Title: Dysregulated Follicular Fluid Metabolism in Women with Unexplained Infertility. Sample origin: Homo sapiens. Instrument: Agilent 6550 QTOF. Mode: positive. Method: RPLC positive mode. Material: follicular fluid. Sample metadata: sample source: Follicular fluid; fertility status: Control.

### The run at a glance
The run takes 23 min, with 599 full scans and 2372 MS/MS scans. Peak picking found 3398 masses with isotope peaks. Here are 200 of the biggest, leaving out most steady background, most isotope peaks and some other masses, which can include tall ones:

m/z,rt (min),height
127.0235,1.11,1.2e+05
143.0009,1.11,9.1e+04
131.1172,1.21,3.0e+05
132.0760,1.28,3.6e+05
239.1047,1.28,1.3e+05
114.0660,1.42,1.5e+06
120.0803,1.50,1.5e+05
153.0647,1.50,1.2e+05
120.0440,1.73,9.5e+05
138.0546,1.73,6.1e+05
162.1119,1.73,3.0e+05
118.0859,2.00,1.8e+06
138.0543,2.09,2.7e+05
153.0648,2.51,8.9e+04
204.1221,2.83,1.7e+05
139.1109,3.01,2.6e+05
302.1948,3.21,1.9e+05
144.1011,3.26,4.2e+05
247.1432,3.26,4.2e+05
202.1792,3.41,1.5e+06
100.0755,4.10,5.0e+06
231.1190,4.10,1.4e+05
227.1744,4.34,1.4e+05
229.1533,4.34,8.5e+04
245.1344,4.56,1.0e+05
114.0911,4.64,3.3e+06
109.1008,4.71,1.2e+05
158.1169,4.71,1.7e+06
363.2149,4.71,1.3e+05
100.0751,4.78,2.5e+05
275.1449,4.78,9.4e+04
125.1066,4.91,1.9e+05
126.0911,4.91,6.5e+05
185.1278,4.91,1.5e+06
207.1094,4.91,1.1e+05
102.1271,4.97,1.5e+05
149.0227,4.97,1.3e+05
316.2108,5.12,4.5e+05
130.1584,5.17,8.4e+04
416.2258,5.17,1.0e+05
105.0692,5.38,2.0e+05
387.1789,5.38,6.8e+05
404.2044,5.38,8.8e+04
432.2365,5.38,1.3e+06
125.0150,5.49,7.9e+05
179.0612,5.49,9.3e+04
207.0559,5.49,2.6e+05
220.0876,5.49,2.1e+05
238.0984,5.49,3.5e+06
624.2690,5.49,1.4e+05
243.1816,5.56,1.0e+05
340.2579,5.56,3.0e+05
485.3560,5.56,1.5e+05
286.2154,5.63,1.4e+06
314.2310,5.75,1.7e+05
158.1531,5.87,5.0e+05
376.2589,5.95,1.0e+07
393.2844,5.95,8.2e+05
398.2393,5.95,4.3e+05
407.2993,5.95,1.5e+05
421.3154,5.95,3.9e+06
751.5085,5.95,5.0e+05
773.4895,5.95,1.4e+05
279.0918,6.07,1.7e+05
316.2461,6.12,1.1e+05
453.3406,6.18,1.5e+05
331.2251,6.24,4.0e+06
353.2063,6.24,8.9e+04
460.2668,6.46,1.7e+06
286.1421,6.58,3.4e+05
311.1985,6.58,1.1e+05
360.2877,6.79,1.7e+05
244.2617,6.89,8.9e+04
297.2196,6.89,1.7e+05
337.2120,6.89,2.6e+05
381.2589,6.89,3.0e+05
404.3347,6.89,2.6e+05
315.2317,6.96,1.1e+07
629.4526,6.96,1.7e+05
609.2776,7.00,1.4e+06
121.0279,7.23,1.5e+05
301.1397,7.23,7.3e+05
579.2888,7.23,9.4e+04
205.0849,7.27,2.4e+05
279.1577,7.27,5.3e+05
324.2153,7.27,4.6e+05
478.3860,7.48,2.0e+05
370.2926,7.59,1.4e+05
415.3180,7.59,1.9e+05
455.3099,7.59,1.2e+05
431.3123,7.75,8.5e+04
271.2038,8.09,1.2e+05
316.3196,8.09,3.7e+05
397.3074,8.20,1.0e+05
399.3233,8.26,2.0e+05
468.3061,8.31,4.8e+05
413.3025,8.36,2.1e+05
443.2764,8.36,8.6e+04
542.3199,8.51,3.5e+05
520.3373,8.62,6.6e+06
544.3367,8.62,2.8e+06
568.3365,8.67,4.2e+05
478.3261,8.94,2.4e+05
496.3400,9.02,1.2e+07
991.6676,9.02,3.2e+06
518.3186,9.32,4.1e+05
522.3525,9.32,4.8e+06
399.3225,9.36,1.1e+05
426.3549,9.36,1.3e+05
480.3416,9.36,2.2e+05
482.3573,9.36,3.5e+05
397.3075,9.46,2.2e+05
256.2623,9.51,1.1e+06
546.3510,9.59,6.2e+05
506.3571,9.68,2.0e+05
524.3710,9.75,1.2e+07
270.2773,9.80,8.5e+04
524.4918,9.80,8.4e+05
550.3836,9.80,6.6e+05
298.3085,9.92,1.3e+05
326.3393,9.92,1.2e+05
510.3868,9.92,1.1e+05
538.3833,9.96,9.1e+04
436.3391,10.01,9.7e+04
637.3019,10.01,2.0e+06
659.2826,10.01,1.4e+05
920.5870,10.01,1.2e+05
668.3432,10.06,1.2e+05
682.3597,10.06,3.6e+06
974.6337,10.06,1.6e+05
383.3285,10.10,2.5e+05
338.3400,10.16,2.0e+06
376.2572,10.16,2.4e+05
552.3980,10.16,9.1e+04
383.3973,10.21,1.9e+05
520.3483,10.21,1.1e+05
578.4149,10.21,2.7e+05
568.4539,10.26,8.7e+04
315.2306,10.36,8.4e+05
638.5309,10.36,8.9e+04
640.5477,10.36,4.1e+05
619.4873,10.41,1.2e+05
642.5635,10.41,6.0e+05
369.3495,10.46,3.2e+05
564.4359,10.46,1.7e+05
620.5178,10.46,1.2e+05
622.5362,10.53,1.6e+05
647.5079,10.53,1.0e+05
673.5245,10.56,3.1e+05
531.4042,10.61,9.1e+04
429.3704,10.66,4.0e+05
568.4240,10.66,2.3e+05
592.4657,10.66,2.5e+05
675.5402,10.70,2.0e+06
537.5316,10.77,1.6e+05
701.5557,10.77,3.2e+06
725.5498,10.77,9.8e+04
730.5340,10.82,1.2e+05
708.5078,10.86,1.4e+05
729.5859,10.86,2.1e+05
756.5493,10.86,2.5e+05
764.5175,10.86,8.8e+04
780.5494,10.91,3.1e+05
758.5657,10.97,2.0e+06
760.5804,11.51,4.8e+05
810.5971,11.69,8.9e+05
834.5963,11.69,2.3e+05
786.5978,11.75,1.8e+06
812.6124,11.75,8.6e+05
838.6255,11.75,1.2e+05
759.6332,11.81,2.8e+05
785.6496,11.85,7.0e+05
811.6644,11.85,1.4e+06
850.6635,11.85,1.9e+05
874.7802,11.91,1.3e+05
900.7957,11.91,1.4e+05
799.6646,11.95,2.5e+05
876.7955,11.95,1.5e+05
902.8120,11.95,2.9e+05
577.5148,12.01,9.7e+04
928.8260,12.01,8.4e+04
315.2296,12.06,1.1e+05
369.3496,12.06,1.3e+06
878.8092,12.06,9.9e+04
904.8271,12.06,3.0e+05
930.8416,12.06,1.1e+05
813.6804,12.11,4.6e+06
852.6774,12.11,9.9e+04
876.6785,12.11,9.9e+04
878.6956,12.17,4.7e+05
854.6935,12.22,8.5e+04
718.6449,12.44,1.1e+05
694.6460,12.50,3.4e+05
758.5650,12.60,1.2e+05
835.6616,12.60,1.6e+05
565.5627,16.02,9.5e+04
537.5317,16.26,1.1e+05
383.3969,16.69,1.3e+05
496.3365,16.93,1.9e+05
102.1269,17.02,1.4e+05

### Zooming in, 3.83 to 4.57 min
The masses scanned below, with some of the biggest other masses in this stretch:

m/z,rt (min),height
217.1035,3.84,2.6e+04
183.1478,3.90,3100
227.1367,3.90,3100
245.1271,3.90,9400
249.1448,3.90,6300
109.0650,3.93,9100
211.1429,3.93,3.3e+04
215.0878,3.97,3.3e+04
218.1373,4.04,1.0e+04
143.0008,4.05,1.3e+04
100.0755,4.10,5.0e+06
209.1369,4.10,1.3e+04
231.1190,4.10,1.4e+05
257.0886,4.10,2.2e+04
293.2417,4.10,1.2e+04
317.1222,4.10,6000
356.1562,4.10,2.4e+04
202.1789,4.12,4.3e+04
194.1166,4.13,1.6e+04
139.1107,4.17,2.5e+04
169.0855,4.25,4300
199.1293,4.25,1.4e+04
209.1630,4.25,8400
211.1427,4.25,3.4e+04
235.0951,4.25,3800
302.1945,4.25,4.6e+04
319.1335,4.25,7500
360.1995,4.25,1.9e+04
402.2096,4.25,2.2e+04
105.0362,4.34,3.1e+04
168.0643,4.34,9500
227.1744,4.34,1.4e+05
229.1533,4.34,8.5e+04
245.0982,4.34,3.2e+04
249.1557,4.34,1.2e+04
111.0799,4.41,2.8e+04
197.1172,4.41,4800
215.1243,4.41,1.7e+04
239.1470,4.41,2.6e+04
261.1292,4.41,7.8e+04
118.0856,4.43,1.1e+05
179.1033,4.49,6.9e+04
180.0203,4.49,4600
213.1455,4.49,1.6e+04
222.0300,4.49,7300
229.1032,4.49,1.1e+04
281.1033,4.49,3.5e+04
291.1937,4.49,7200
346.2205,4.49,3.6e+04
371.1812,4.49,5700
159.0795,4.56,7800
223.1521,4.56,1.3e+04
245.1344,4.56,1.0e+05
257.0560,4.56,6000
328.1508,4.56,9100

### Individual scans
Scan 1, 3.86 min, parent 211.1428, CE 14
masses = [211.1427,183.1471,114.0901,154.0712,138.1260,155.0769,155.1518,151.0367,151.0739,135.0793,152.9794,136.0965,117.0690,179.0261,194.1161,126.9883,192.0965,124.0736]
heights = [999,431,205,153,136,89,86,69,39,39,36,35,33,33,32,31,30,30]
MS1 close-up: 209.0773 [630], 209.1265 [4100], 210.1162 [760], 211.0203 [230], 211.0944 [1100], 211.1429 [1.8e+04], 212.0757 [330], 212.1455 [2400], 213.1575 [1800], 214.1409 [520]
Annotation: [M+H]+ of C11H18N2O2; a weak lead is Cyclo(proline-leucine), CC(C)CC1NC(=O)C2CCCN2C1=O or something close to it. Class: Carboxylic acids and derivatives.
Peak formulas, by exact mass: 211.1427 = C11H19N2O2+ (precursor); 194.1161 = C11H16NO2+ (loss of NH3); 183.1471 = C10H19N2O+ (loss of CO); 151.0739 = C9H11O2+ (loss of C2H8N2); 138.1260 = C9H16N+ (loss of C2H3NO2); 135.0793 = C9H11O+ (loss of C2H8N2O); 117.0690 = C9H9+; 114.0901 = C6H12NO+ (loss of C5H7NO)

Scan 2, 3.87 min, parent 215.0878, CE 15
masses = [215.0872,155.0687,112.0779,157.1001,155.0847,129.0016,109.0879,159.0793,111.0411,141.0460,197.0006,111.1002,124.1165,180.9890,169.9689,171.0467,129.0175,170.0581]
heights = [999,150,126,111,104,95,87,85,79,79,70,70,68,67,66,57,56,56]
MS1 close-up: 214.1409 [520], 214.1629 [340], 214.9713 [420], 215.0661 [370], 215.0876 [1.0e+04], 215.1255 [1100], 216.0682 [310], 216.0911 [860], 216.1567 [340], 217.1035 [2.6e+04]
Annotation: Small ions: 157.1001 C12H13+, 155.0847 C12H11+. No formula scored well. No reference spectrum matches.

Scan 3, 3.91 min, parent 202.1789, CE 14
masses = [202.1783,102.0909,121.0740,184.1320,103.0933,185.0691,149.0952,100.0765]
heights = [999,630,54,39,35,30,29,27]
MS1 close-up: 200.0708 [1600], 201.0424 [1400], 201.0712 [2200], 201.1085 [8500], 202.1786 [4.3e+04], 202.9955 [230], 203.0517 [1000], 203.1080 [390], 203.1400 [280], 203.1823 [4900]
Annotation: Tentatively 4-Hydroxy-1-(2-hydroxyethyl)-2,2,6,6-tetramethylpiperidine, CC1(C)CC(O)CC(C)(C)N1CCO (C11H23NO2, [M+H]+). Class: Piperidines. A better scan would help confirm this.
Structure candidates for C11H23NO2 [M+H]+, most likely first: 4-Hydroxy-1-(2-hydroxyethyl)-2,2,6,6-tetramethylpiperidine, CC1(C)CC(O)CC(C)(C)N1CCO 0.66; 1-(2-hydroxyethyl)-2,2,5,6-tetramethylpiperidin-4-ol, CC1C(O)CC(C)(C)N(CCO)C1C 0.03; other 0.31
Peak formulas, by exact mass: 202.1783 = C11H24NO2+ (precursor); 102.0909 = C5H12NO+

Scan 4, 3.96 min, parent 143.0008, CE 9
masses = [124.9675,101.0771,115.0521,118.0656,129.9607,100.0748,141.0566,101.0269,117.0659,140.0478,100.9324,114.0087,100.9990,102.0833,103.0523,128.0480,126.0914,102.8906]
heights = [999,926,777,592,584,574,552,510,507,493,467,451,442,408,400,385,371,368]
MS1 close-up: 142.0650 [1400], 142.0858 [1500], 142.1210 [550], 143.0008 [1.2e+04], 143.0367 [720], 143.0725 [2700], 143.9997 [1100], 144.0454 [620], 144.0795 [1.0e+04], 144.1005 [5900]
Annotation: No formula scored well. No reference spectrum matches.

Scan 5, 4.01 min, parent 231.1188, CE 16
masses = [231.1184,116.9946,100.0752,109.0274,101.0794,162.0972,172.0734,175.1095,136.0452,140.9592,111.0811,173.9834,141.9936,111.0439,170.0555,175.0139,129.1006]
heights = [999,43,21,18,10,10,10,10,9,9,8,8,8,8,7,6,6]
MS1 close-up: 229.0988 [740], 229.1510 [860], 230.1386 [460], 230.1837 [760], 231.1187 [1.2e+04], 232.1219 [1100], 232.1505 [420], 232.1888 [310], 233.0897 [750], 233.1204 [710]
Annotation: No formula scored well. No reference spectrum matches.

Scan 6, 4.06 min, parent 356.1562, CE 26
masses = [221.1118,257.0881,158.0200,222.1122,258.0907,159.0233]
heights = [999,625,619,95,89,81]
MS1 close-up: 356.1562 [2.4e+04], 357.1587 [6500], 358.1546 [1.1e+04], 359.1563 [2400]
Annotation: Tentative formulas, best first: C13H27ClN3O6+ 0.10. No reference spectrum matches.

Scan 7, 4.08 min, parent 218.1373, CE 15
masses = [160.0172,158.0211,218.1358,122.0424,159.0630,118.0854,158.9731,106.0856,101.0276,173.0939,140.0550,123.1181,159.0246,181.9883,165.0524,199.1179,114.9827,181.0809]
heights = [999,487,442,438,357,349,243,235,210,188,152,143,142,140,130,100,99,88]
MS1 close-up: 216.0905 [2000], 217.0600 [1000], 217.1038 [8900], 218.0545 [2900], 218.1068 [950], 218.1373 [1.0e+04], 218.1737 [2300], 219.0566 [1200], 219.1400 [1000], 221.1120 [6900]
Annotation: Best ion formula, uncertain: C10H20NO4+. Some main peaks are unassigned, so the spectrum may be mixed.

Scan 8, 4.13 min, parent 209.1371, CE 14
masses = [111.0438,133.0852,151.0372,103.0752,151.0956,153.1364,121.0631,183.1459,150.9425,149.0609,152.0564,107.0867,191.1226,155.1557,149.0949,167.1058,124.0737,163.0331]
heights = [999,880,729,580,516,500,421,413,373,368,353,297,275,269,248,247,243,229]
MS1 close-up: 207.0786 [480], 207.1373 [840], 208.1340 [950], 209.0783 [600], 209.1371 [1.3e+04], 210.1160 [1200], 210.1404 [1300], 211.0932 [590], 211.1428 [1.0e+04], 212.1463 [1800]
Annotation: Small ions: 133.0852 C6H13O3+, 103.0752 C5H11O2+. No formula scored well. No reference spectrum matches.

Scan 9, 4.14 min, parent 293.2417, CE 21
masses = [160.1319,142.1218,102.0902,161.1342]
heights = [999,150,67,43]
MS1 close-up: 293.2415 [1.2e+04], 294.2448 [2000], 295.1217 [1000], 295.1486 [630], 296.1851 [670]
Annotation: Tentatively Edetol, CC(O)CN(CCN(CC(C)O)CC(C)O)CC(C)O (C14H32N2O4, [M+H]+). Class: Organonitrogen compounds.
Structure candidates for C14H32N2O4 [M+H]+, most likely first: Edetol, CC(O)CN(CCN(CC(C)O)CC(C)O)CC(C)O 0.51; other 0.49
Peak formulas, by exact mass: 160.1319 = C8H18NO2+; 142.1218 = C8H16NO+; 102.0902 = C5H12NO+

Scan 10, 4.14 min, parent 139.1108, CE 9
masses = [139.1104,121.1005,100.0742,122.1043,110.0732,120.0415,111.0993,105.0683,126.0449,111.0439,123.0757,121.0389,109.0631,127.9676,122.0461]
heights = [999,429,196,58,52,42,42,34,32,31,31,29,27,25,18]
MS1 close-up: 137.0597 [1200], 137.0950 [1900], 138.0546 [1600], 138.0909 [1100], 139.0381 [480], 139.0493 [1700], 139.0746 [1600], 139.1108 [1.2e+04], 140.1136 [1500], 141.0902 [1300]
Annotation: Ion formula C9H15O+; adduct and structure open.
Structure candidates for C9H14O [M+H]+, most likely first: CC(=O)C1CC=C(C)CC1 0.11; 1-(2,5-dimethylcyclopenten-1-yl)ethanone, CC(=O)C1=C(C)CCC1C 0.03; other 0.86
Peak formulas, by exact mass: 139.1104 = C9H15O+ (precursor); 121.1005 = C9H13+ (loss of H2O); 109.0631 = C7H9O+ (loss of C2H6); 105.0683 = C8H9+

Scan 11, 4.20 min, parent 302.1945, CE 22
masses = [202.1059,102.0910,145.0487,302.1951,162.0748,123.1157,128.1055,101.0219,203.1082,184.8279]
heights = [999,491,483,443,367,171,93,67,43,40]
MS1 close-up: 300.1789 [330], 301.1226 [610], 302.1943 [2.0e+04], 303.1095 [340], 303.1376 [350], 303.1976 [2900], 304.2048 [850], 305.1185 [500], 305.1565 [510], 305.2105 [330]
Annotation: Tentatively CC1(C)CC(O)CC(C)(C)N1CCOC(=O)CCC(=O)O (C15H27NO5, [M+H]+).
Structure candidates for C15H27NO5 [M+H]+, most likely first: CC1(C)CC(O)CC(C)(C)N1CCOC(=O)CCC(=O)O 0.70; other 0.30
Peak formulas, by exact mass: 302.1951 = C15H28NO5+ (precursor); 202.1059 = C9H16NO4+; 162.0748 = C6H12NO4+; 145.0487 = C6H9O4+; 128.1055 = C7H14NO+; 123.1157 = C9H15+; 102.0910 = C5H12NO+; 101.0219 = C4H5O3+

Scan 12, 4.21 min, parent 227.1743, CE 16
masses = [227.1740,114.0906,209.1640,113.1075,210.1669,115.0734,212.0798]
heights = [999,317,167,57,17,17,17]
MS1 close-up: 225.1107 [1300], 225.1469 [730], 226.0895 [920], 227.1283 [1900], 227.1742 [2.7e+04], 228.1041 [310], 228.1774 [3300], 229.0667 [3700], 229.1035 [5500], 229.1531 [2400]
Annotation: Ion formula C12H23N2O2+; adduct and structure open.
Peak formulas, by exact mass: 227.1740 = C12H23N2O2+ (precursor); 209.1640 = C12H21N2O+ (loss of H2O); 114.0906 = C6H12NO+; 113.1075 = C6H13N2+

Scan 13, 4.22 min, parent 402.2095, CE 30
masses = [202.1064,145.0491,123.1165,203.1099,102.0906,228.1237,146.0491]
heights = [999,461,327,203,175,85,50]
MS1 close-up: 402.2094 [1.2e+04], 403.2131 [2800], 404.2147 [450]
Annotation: Ion C19H32NO8+, likely [M+H]+ of C19H31NO8; structure open. Class: Carboxylic acids and derivatives.
Structure candidates for C19H31NO8 [M+H]+, most likely first: CC1(C)CC(OC(=O)CCC(=O)O)CC(C)(C)N1CCOC(=O)CCC(=O)O (in silico) 0.22; other 0.78
Peak formulas, by exact mass: 202.1064 = C9H16NO4+; 145.0491 = C6H9O4+; 123.1165 = C9H15+; 102.0906 = C5H12NO+

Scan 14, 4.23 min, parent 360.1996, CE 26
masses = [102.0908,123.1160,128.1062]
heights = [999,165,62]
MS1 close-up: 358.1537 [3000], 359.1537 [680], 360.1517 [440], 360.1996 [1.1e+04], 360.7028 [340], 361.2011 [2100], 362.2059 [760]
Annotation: Ion formula C17H30NO7+; adduct and structure open.
Peak formulas, by exact mass: 128.1062 = C7H14NO+; 123.1160 = C9H15+; 102.0908 = C5H12NO+

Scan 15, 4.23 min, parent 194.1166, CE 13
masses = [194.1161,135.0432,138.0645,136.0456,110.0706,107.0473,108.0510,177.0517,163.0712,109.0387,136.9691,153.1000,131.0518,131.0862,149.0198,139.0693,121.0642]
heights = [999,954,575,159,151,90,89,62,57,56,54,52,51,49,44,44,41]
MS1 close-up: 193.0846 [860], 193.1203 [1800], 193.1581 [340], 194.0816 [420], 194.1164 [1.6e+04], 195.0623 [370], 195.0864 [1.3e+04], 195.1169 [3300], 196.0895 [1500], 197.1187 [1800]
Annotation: Ion formula C11H16NO2+; adduct and structure open.
Peak formulas, by exact mass: 194.1161 = C11H16NO2+ (precursor); 135.0432 = C8H7O2+ (loss of C3H9N); 121.0642 = C8H9O+ (loss of C3H7NO)

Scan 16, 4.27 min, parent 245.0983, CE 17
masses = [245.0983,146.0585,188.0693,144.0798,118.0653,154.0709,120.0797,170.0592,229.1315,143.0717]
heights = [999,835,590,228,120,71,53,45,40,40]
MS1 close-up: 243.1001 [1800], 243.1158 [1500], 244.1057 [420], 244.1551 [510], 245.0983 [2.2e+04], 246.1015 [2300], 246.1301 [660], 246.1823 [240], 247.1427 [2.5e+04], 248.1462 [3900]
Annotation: Small ions: 120.0797 C8H10N+. No formula scored well. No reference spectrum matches.

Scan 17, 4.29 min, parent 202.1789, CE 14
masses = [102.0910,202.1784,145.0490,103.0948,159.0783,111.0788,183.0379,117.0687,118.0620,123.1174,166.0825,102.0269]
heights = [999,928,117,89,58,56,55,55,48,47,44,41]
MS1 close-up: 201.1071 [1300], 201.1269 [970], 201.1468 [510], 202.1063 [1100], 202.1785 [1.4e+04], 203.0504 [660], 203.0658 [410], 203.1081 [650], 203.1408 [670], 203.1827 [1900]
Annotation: Tentatively 4-Hydroxy-1-(2-hydroxyethyl)-2,2,6,6-tetramethylpiperidine, CC1(C)CC(O)CC(C)(C)N1CCO (C11H23NO2, [M+H]+). Class: Piperidines. A better scan would help confirm this.
Structure candidates for C11H23NO2 [M+H]+, most likely first: 4-Hydroxy-1-(2-hydroxyethyl)-2,2,6,6-tetramethylpiperidine, CC1(C)CC(O)CC(C)(C)N1CCO 0.66; 1-(2-hydroxyethyl)-2,2,5,6-tetramethylpiperidin-4-ol, CC1C(O)CC(C)(C)N(CCO)C1C 0.03; other 0.31
Peak formulas, by exact mass: 202.1784 = C11H24NO2+ (precursor); 111.0788 = C7H11O+; 102.0910 = C5H12NO+

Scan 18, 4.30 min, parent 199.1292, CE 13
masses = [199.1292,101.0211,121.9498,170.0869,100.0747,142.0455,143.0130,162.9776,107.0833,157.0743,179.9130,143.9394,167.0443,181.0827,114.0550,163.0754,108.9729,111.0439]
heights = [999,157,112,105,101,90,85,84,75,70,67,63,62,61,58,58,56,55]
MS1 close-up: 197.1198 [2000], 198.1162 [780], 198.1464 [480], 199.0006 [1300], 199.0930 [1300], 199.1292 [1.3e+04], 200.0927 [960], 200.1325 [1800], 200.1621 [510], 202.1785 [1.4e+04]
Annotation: No formula scored well. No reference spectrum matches.

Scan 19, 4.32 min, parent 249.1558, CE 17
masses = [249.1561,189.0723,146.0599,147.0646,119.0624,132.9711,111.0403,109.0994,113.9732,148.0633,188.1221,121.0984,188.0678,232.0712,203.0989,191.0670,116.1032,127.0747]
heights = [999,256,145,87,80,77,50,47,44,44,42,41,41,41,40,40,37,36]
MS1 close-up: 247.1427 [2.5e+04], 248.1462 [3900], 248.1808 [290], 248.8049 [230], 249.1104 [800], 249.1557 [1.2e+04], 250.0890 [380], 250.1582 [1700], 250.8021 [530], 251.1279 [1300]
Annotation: Ion formula C12H22N2NaO2+; adduct and structure open. Another ion of the same compound would help confirm this.

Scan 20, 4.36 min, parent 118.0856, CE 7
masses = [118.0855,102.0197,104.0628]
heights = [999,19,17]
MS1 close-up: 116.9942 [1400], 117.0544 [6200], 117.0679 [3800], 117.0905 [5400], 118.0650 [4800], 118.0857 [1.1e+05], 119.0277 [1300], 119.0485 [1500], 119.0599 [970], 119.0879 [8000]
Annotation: Best ion formula, uncertain: C5H12NO2+. A better scan would help confirm this.

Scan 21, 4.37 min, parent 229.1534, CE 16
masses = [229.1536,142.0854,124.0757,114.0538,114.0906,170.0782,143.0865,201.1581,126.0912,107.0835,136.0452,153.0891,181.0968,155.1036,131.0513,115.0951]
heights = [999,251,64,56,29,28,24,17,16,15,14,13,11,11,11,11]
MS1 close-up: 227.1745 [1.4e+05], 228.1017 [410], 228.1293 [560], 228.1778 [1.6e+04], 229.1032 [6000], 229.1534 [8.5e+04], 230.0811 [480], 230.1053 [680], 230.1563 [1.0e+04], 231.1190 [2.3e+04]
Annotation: Ion formula C11H21N2O3+; adduct and structure open.
Structure candidates, most likely first: Tmap, CC(C(=O)N1CCCC1C(=O)[O-])[N+](C)(C)C as [M]+ 0.53; C[N+](C)(C)CCC(=O)N1CCCC1C(=O)O as [M]+ (in silico) 0.03; other 0.44
Peak formulas, by exact mass: 229.1536 = C11H21N2O3+ (precursor); 201.1581 = C10H21N2O2+ (loss of CO); 181.0968 = C9H13N2O2+; 153.0891 = C9H13O2+ (loss of C2H8N2O); 142.0854 = C7H12NO2+ (loss of C4H9NO); 126.0912 = C7H12NO+; 124.0757 = C7H10NO+; 114.0906 = C6H12NO+; 114.0538 = C5H8NO2+

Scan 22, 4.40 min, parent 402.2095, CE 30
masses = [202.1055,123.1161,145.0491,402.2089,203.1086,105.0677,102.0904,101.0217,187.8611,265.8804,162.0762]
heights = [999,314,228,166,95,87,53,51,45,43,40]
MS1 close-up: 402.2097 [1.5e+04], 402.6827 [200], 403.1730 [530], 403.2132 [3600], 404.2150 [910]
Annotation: Ion C19H32NO8+, likely [M+H]+ of C19H31NO8; structure open. Class: Carboxylic acids and derivatives.
Structure candidates for C19H31NO8 [M+H]+, most likely first: CC1(C)CC(OC(=O)CCC(=O)O)CC(C)(C)N1CCOC(=O)CCC(=O)O (in silico) 0.22; other 0.78
Peak formulas, by exact mass: 402.2089 = C19H32NO8+ (precursor); 202.1055 = C9H16NO4+; 145.0491 = C6H9O4+; 123.1161 = C9H15+; 102.0904 = C5H12NO+; 101.0217 = C4H5O3+

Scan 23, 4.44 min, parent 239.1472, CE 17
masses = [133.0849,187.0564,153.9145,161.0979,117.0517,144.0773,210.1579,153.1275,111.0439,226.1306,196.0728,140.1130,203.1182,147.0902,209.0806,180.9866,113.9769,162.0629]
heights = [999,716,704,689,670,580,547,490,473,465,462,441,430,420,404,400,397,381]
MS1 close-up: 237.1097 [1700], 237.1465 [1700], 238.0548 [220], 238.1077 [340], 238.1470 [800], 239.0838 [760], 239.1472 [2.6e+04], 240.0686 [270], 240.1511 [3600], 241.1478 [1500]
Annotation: Best ion formula, uncertain: C13H20NO3+. The selected precursor is its M+1 isotope peak.

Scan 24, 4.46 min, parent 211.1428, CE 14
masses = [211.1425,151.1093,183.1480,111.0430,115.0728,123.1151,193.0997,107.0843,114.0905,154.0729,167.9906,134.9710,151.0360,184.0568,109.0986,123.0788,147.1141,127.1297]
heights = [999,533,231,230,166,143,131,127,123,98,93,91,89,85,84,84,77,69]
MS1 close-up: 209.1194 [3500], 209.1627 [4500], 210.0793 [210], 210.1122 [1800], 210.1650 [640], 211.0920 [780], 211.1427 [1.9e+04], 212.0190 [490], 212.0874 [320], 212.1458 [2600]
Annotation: Best ion formula, uncertain: C11H19N2O2+.

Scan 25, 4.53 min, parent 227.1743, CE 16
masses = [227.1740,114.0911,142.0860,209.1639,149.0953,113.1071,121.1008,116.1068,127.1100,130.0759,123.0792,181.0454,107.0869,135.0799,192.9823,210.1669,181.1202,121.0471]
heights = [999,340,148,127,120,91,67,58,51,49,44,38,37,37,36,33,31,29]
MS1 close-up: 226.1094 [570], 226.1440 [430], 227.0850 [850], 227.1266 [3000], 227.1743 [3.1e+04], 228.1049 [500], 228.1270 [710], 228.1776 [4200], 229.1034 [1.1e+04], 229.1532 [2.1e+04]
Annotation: Best ion formula, uncertain: C12H23N2O2+.
Peak formulas, by exact mass: 227.1740 = C12H23N2O2+ (precursor); 209.1639 = C12H21N2O+ (loss of H2O); 181.1202 = C11H17O2+ (loss of CH6N2); 149.0953 = C10H13O+; 142.0860 = C7H12NO2+ (loss of C5H11N); 135.0799 = C9H11O+; 130.0759 = C10H10+•; 127.1100 = C8H15O+; 123.0792 = C8H11O+; 121.1008 = C9H13+; 116.1068 = C6H14NO+; 114.0911 = C6H12NO+; 113.1071 = C6H13N2+

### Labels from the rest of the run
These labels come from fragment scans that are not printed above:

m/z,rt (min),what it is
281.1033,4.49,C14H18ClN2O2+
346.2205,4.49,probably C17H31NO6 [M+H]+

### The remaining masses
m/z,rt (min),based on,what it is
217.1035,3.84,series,"likely a PEG-type polymer or detergent, in a series 44.026 Da apart in neutral mass"
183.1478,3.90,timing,probably an in-source fragment of the molecule that gives 211.1429 (tentatively Cyclo(proline-leucine) or an isomer)
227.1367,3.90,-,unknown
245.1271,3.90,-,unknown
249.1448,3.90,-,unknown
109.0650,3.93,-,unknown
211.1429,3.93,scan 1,"tentatively Cyclo(proline-leucine) or an isomer, C11H18N2O2 [M+H]+"
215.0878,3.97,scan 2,unknown
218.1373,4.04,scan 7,tentatively C10H20NO4+ (the spectrum may be mixed)
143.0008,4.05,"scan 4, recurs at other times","unknown (perhaps background, or a peak's tail)"
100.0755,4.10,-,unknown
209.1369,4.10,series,"likely a PEG-type polymer or detergent, in a series 44.026 Da apart in neutral mass"
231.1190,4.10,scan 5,unknown
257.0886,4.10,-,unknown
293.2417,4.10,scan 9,"tentatively Edetol, C14H32N2O4 [M+H]+, usually a lab contaminant"
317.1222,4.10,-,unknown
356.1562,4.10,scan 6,unknown
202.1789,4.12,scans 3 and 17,"tentatively 4-Hydroxy-1-(2-hydroxyethyl)-2,2,6,6-tetramethylpiperidine, C11H23NO2 [M+H]+, usually a lab contaminant"
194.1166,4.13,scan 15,C11H16NO2+
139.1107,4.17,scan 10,C9H15O+
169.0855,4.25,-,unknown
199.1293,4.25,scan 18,unknown
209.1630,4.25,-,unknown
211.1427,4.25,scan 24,tentatively C11H19N2O2+
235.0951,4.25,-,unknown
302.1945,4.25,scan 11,"tentatively CC1(C)CC(O)CC(C)(C)N1CCOC(=O)CCC(=O)O, C15H27NO5 [M+H]+, usually a lab contaminant"
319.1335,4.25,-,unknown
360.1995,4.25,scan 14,C17H30NO7+
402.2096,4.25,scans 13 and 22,probably C19H31NO8 [M+H]+
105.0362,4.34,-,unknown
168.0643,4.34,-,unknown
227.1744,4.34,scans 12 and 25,C12H23N2O2+
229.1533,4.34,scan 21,C11H21N2O3+
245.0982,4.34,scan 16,unknown
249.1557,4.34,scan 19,probably C12H22N2NaO2+
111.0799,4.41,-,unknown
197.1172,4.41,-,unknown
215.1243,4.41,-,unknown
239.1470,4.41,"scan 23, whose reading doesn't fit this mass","likely a PEG-type polymer or detergent, in a series 44.026 Da apart in neutral mass"
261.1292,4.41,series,"likely a PEG-type polymer or detergent, in a series 44.026 Da apart in neutral mass"
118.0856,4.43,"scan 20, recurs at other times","tentatively C5H12NO2+ (perhaps background, or a peak's tail)"
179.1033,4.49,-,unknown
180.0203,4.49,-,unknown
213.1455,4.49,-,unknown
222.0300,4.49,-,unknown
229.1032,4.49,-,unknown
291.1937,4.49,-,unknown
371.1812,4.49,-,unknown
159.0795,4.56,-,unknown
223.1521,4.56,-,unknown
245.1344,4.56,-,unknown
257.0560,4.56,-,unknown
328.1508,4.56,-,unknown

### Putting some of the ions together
- At 3.93 min, 2 masses probably come from one molecule, tentatively Cyclo(proline-leucine) or an isomer (C11H18N2O2): 211.1429 [M+H]+ and 183.1478 fragment.